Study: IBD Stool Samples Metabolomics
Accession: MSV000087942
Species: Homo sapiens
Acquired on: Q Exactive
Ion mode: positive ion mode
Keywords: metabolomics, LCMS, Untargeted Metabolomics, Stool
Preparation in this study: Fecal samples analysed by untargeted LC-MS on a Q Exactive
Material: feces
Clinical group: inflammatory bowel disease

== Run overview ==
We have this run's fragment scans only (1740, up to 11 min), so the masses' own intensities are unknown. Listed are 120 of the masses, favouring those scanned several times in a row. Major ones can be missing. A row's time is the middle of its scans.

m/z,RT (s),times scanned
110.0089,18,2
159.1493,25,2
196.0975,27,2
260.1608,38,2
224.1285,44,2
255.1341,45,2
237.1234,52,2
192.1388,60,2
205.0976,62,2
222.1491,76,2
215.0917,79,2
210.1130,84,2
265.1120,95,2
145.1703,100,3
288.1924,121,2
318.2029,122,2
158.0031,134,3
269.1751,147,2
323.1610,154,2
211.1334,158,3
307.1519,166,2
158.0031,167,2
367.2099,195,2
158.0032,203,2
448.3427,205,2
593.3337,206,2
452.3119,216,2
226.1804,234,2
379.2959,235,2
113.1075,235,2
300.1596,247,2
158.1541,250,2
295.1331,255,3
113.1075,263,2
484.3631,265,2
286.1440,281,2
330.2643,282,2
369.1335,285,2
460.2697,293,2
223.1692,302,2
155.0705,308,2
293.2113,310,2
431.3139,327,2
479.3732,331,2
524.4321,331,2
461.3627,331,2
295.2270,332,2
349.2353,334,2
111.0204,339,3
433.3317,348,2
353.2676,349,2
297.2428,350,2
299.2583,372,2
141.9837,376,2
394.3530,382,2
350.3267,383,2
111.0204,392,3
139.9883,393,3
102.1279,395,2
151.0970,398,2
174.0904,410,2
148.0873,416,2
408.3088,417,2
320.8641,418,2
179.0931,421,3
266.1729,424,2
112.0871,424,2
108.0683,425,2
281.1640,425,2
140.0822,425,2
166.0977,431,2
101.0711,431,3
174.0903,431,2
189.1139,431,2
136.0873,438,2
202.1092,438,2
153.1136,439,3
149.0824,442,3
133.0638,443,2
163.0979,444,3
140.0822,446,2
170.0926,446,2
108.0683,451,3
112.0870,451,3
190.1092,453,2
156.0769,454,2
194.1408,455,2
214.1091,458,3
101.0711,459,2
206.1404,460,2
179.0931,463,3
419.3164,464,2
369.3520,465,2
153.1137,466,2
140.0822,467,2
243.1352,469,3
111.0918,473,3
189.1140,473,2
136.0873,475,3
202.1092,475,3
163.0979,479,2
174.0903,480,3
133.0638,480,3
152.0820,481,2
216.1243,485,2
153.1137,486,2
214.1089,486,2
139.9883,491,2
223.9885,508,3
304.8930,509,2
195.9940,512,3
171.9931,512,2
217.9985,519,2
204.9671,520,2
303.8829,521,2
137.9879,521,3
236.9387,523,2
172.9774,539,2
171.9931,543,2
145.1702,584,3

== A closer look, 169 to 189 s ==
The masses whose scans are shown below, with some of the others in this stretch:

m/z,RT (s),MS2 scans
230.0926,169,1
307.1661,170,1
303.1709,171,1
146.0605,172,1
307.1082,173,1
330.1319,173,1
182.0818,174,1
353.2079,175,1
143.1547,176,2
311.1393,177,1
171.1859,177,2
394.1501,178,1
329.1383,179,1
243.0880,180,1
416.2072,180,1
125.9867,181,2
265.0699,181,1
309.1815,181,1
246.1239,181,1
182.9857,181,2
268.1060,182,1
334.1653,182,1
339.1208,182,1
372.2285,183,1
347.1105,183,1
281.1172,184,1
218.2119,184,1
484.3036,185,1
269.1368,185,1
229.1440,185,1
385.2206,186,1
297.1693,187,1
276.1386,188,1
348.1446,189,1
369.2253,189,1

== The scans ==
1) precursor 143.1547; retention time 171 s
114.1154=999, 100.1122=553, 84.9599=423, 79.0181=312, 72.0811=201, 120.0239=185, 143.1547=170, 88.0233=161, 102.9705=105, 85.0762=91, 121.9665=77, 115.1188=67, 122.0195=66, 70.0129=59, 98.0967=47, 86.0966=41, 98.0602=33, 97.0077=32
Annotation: C8H19N2+; most likely C8H18N2 as [M+H]+. No structure assigned.
Peak formulas, by exact mass:
  72.0811 C4H10N+ loss of C4H9N
  85.0762 C4H9N2+ loss of C4H10
  86.0966 C5H12N+ loss of C3H7N
  98.0967 C6H12N+ loss of C2H7N
  100.1122 C6H14N+ loss of C2H5N
  143.1547 C8H19N2+ (precursor)

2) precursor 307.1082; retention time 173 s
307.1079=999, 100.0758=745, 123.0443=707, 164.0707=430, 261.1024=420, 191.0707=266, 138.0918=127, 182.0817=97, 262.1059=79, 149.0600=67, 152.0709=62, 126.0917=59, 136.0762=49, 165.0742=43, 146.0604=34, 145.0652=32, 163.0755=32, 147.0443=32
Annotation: Best ion formula, uncertain: C18H15N2O3+.
Peak formulas, by exact mass:
  123.0443 C7H7O2+
  136.0762 C8H10NO+
  145.0652 C10H9O+
  146.0604 C9H8NO+
  147.0443 C9H7O2+
  149.0600 C9H9O2+
  152.0709 C8H10NO2+
  163.0755 C10H11O2+
  164.0707 C9H10NO2+
  191.0707 C11H11O3+
  261.1024 C17H13N2O+ loss of CH2O2
  307.1079 C18H15N2O3+ (precursor)

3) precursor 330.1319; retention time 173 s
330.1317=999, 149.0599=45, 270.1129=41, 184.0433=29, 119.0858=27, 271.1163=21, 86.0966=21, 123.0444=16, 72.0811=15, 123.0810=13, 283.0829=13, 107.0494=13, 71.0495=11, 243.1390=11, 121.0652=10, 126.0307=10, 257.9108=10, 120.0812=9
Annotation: Composition C16H21NNaO5+; not identified further. Another ion of the same compound would help confirm this.
Peak formulas, by exact mass:
  71.0495 C4H7O+
  72.0811 C4H10N+
  86.0966 C5H12N+
  107.0494 C7H7O+
  119.0858 C9H11+
  120.0812 C8H10N+
  121.0652 C8H9O+
  123.0444 C7H7O2+
  123.0810 C8H11O+
  126.0307 C7H5NNa+
  149.0599 C9H9O2+
  243.1390 C16H19O2+ loss of H2NNaO3
  270.1129 C16H16NO3+
  330.1317 C16H21NNaO5+ (precursor)

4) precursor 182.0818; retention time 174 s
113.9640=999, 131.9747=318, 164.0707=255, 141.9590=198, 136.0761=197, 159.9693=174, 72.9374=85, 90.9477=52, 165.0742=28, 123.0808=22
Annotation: Best ion formula, uncertain: C9H12NO3+. Much of the strong signal is not assigned to this ion.

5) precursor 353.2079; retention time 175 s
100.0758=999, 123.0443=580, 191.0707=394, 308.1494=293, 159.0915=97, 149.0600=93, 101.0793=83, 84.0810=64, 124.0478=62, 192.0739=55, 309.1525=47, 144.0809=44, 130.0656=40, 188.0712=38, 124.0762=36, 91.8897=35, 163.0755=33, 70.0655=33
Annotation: Tentative formulas, best first: C18H29N2O5+, score 0.31. Mass differences fit C2H7N to 308.1494. By mass alone: 159.0915 C10H11N2+, 123.0443 C7H7O2+, 100.0758 C5H10NO+, 84.0810 C5H10N+.

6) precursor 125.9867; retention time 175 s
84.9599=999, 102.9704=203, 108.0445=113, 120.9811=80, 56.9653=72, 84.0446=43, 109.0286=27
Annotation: Likely calcium adduct ion: CaC3H4NO2+.

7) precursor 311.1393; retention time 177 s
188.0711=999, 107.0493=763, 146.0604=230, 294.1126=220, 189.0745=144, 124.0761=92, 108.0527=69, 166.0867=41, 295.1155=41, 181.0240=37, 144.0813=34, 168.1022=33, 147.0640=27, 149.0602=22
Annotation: C18H19N2O3+; most likely C18H18N2O3 as [M+H]+. No structure assigned.
Peak formulas, by exact mass:
  107.0493 C7H7O+
  124.0761 C7H10NO+
  146.0604 C9H8NO+
  166.0867 C9H12NO2+
  188.0711 C11H10NO2+
  294.1126 C18H16NO3+ loss of NH3
Chance of each structure for C18H18N2O3 [M+H]+:
  O=C(O)C(Cc1c[nH]c2ccccc12)NCc1ccc(O)cc1 14%
  none of these 86%

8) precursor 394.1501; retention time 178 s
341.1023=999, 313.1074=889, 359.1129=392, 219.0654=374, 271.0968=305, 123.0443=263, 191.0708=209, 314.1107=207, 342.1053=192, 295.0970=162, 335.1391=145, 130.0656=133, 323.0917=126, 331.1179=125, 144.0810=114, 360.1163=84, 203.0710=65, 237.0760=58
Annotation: C19H24NO8+; most likely C19H20O8 as [M+NH4]+. No structure assigned.
Peak formulas, by exact mass:
  123.0443 C7H7O2+
  191.0708 C11H11O3+
  203.0710 C12H11O3+
  219.0654 C12H11O4+
  237.0760 C12H13O5+
  271.0968 C16H15O4+
  295.0970 C18H15O4+
  313.1074 C18H17O5+
  323.0917 C19H15O5+
  331.1179 C18H19O6+ loss of CH5NO2
  341.1023 C19H17O6+ loss of 2 H2O + NH3
  359.1129 C19H19O7+ loss of H2O + NH3

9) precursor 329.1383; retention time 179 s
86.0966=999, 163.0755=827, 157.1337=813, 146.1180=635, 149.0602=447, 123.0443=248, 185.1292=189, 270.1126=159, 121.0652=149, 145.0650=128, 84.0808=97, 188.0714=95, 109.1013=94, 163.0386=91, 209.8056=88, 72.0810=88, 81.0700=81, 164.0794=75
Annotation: Tentative formulas, best first: C11H25N2O7S+, score 0.08. By mass alone: 157.1337 C8H17N2O+, 146.1180 C7H16NO2+, 123.0443 C7H7O2+, 121.0652 C8H9O+, 109.1013 C8H13+, 86.0966 C5H12N+, 84.0808 C5H10N+, 81.0700 C6H9+, 72.0810 C4H10N+.

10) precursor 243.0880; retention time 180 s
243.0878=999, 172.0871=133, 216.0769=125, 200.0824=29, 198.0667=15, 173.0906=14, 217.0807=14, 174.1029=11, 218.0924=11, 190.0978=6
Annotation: Level 2: lumichrome | C12H10N4O2 | [M+H]+ | Cc1cc2nc3[nH]c(=O)[nH]c(=O)c3nc2cc1C.
Peak formulas, by exact mass:
  172.0871 C10H10N3+ loss of C2HNO2
  198.0667 C11H8N3O+ loss of CH3NO
  200.0824 C11H10N3O+ loss of HNCO
  216.0769 C11H10N3O2+ loss of HCN
  243.0878 C12H11N4O2+ (precursor)

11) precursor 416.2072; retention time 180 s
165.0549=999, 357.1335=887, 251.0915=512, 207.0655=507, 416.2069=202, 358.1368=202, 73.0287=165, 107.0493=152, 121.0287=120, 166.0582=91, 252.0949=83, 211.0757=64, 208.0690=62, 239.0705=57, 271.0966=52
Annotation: Best ion formula, uncertain: C23H30NO6+.
Peak formulas, by exact mass:
  73.0287 C3H5O2+
  107.0493 C7H7O+
  121.0287 C7H5O2+
  165.0549 C9H9O3+
  207.0655 C11H11O4+
  211.0757 C14H11O2+
  239.0705 C15H11O3+
  251.0915 C13H15O5+
  271.0966 C16H15O4+
  357.1335 C20H21O6+ loss of C3H9N
  416.2069 C23H30NO6+ (precursor)

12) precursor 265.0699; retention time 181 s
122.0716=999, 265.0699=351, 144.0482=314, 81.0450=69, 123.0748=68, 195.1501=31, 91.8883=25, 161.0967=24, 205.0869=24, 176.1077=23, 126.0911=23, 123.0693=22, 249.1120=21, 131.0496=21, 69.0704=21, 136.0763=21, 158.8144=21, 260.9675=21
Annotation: Appears at about the same time as scan 10, and the two masses fit one molecule, C12H10N4O2, as [M+H]+ there and [M+Na]+ here. [M+Na]+ of C12H10N4O2, probably lumichrome, Cc1cc2nc3[nH]c(=O)[nH]c(=O)c3nc2cc1C. Likely class: Pteridines and derivatives. Another ion of the same compound would help confirm this.
Peak formulas, by exact mass:
  81.0450 C4H5N2+
  122.0716 C6H8N3+
  265.0699 C12H10N4NaO2+ (precursor)

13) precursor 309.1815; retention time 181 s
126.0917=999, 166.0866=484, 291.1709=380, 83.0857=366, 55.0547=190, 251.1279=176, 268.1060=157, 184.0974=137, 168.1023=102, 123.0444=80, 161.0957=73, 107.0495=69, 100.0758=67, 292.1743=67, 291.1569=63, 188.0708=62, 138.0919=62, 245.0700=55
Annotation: Best ion formula, uncertain: C16H25N2O4+. A better scan would help confirm this.
Peak formulas, by exact mass:
  55.0547 C4H7+
  83.0857 C6H11+
  100.0758 C5H10NO+
  107.0495 C7H7O+
  123.0444 C7H7O2+
  126.0917 C7H12NO+
  138.0919 C8H12NO+
  161.0957 C11H13O+
  166.0866 C9H12NO2+
  168.1023 C9H14NO2+
  184.0974 C9H14NO3+
  251.1279 C14H19O4+ loss of C2H6N2
  291.1709 C16H23N2O3+ loss of H2O

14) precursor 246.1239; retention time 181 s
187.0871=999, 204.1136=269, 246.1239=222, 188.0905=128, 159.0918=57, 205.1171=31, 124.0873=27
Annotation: C13H16N3O2+; most likely C13H15N3O2 as [M+H]+. No structure assigned.
Peak formulas, by exact mass:
  159.0918 C10H11N2+ loss of C3H5NO2
  187.0871 C11H11N2O+ loss of C2H5NO
  204.1136 C11H14N3O+ loss of C2H2O
  246.1239 C13H16N3O2+ (precursor)
Chance of each structure for C13H15N3O2 [M+H]+:
  N-(1,5-dimethyl-2-oxo-3H-1,4-benzodiazepin-3-yl)acetamide, CC(=O)NC1N=C(C)c2ccccc2N(C)C1=O 4%
  CC(=O)NC1CC2C(=O)Nc3ccccc3N2C1 4%
  4-Acetamidoantipyrine, CC(=O)Nc1c(C)n(C)n(-c2ccccc2)c1=O 3%
  none of these 89%

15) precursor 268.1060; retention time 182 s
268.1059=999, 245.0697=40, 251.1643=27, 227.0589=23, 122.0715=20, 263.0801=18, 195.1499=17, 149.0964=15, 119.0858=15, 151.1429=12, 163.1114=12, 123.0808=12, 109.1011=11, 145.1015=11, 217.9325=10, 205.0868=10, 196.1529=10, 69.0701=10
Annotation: Appears at about the same time as scan 14, and together they fit one molecule, C13H15N3O2, as [M+H]+ there and [M+Na]+ here. So this ion is probably C13H15N3NaO2+.

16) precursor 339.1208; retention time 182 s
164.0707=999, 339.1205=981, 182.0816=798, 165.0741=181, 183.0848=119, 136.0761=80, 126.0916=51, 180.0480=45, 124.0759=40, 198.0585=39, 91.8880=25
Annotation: Composition C18H20NaO5+; not identified further. Another ion of the same compound would help confirm this. Much of the strong signal is not assigned to this ion.

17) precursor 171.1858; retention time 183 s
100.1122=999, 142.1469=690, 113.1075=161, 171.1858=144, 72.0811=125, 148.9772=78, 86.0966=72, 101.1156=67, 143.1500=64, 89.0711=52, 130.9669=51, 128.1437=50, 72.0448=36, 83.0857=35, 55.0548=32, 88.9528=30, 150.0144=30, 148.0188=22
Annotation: C10H23N2+; most likely C10H22N2 as [M+H]+. No structure assigned.
Peak formulas, by exact mass:
  72.0811 C4H10N+ loss of C6H13N
  86.0966 C5H12N+ loss of C5H11N
  100.1122 C6H14N+ loss of C4H9N
  113.1075 C6H13N2+ loss of C4H10
  128.1437 C8H18N+ loss of C2H5N
  171.1858 C10H23N2+ (precursor)
Chance of each structure for C10H22N2 [M+H]+:
  N,N,N',N'-tetraethylethene-1,2-diamine, CCN(C=CN(CC)CC)CC 17%
  none of these 83%

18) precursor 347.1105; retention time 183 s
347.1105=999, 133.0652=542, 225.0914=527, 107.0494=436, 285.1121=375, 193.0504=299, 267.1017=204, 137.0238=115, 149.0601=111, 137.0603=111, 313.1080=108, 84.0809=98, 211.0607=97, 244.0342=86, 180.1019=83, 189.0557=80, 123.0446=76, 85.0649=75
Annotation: By mass alone: 137.0603 C8H9O2+, 123.0446 C7H7O2+, 107.0494 C7H7O+, 85.0649 C5H9O+, 84.0809 C5H10N+.

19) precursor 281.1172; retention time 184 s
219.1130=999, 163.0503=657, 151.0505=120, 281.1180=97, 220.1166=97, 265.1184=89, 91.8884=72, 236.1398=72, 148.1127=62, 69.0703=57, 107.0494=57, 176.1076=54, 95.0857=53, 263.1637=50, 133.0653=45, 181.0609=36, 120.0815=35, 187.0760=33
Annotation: Composition C18H17O3+; not identified further. A better scan would help confirm this. Much of the strong signal is not assigned to this ion.

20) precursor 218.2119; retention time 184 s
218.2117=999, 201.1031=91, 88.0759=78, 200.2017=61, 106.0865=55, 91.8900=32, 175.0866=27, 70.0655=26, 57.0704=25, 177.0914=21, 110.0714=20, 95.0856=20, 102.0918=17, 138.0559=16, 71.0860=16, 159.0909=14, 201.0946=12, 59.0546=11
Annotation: Composition C12H28NO2+; not identified further.
Peak formulas, by exact mass:
  57.0704 C4H9+
  71.0860 C5H11+
  95.0856 C7H11+
  200.2017 C12H26NO+ loss of H2O
  218.2117 C12H28NO2+ (precursor)

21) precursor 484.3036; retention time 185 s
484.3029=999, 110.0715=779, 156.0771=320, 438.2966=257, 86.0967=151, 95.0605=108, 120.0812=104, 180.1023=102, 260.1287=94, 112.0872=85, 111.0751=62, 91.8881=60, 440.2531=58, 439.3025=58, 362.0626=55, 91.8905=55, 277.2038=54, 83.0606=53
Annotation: Best ion formula, uncertain: C24H42N3O7+. A better scan would help confirm this.
Peak formulas, by exact mass:
  83.0606 C4H7N2+
  86.0967 C5H12N+
  95.0605 C5H7N2+
  110.0715 C5H8N3+
  112.0872 C5H10N3+
  120.0812 C8H10N+
  156.0771 C6H10N3O2+
  180.1023 C10H14NO2+
  260.1287 C15H18NO3+
  438.2966 C23H40N3O5+ loss of CH2O2
  484.3029 C24H42N3O7+ (precursor)

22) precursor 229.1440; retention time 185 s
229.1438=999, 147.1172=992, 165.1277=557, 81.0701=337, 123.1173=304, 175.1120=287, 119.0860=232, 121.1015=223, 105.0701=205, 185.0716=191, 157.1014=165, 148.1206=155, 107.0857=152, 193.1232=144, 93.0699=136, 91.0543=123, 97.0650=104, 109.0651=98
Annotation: Likely the lipid FA 12:2;O2 (C12H20O4, [M+H]+).
Peak formulas, by exact mass:
  81.0701 C6H9+
  91.0543 C7H7+
  93.0699 C7H9+
  97.0650 C6H9O+
  105.0701 C8H9+
  107.0857 C8H11+
  109.0651 C7H9O+
  119.0860 C9H11+
  121.1015 C9H13+
  123.1173 C9H15+
  147.1172 C11H15+
  157.1014 C12H13+
  165.1277 C11H17O+ loss of CH2O2 + H2O
  175.1120 C12H15O+ loss of 3 H2O
  193.1232 C12H17O2+ loss of 2 H2O
  229.1438 C12H21O4+ (precursor)

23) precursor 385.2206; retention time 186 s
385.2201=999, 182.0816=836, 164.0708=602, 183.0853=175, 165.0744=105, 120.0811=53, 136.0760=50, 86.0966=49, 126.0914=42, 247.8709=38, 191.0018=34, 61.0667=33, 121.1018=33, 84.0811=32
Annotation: Best ion formula, uncertain: C18H34NaO7+. Another ion of the same compound would help confirm this. Much of the strong signal is not assigned to this ion.

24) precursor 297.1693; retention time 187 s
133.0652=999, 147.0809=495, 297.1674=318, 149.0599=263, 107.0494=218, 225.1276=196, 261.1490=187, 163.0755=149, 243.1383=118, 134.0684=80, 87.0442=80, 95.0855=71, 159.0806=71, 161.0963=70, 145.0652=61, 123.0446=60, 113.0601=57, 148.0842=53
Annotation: Best ion formula, uncertain: C16H25O5+. A better scan would help confirm this.
Peak formulas, by exact mass:
  87.0442 C4H7O2+
  95.0855 C7H11+
  107.0494 C7H7O+
  113.0601 C6H9O2+
  123.0446 C7H7O2+
  133.0652 C9H9O+
  145.0652 C10H9O+
  147.0809 C10H11O+
  149.0599 C9H9O2+
  159.0806 C11H11O+
  161.0963 C11H13O+
  163.0755 C10H11O2+
  225.1276 C16H17O+
  243.1383 C16H19O2+ loss of 3 H2O
  261.1490 C16H21O3+ loss of 2 H2O
  297.1674 C16H25O5+ (precursor)
Chance of each structure for C16H24O5 [M+H]+:
  3,4-dimethyl-5-carboxybutyl-2-furanpentanoic acid, Cc1c(CCCCC(=O)O)oc(CCCCC(=O)O)c1C 15%
  CC1CCC2C(C)C(=O)OC3OC4(C)CCC1C32COO4 6%
  CC1CCC2C(C)C(=O)OC3OC4(C)CCCC1C32OO4 3%
  none of these 76%

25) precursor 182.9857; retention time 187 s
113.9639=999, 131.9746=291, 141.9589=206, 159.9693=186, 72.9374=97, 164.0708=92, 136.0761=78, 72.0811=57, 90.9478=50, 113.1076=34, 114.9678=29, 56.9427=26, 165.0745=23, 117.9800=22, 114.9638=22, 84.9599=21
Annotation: Reads as inorganic or metal-containing ion.

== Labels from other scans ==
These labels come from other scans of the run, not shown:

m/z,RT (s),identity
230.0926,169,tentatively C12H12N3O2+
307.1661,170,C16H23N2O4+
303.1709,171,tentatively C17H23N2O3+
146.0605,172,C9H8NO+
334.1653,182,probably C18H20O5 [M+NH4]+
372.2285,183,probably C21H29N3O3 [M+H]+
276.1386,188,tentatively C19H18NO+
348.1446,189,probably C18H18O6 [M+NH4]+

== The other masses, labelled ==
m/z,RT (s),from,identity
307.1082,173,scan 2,tentatively C18H15N2O3+
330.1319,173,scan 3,probably C16H21NNaO5+
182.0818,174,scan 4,tentatively C9H12NO3+ (the spectrum may be mixed)
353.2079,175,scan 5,unknown
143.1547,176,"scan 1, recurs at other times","probably C8H18N2 [M+H]+ (perhaps background, or a peak's tail)"
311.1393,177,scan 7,probably C18H18N2O3 [M+H]+
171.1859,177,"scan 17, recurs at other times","probably C10H22N2 [M+H]+ (perhaps background, or a peak's tail)"
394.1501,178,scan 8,probably C19H20O8 [M+NH4]+
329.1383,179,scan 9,unknown
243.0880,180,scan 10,"putatively lumichrome, C12H10N4O2 [M+H]+"
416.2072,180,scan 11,tentatively C23H30NO6+
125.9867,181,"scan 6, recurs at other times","probably a calcium adduct ion (perhaps background, or a peak's tail)"
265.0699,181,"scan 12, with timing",probably [M+Na]+ of the molecule that gives 243.0880 (putatively lumichrome)
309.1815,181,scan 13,tentatively C16H25N2O4+
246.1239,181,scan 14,probably C13H15N3O2 [M+H]+
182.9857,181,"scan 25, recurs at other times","probably an inorganic or metal-containing ion (perhaps background, or a peak's tail)"
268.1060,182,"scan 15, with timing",probably [M+Na]+ of the molecule that gives 246.1239 (C13H15N3O2)
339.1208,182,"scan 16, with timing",probably [M+Na]+ of the molecule that gives 334.1653 (C18H20O5)
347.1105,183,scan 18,unknown
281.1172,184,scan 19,probably C18H17O3+ (the spectrum may be mixed)
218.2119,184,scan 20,C12H28NO2+
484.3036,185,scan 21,tentatively C24H42N3O7+
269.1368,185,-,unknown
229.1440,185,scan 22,"likely FA 12:2;O2, C12H20O4 [M+H]+"
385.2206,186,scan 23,tentatively C18H34NaO7+ (the spectrum may be mixed)
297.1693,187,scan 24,tentatively C16H25O5+
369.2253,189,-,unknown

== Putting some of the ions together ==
- At 180 s, 2 masses probably come from one molecule, putatively lumichrome (C12H10N4O2): 243.0880 [M+H]+ and 265.0699 [M+Na]+.
- At 181 s, 2 masses probably come from one molecule, C13H15N3O2: 246.1239 [M+H]+ and 268.1060 [M+Na]+.
- At 182 s, 2 masses probably come from one molecule, C18H20O5: 334.1653 [M+NH4]+ and 339.1208 [M+Na]+.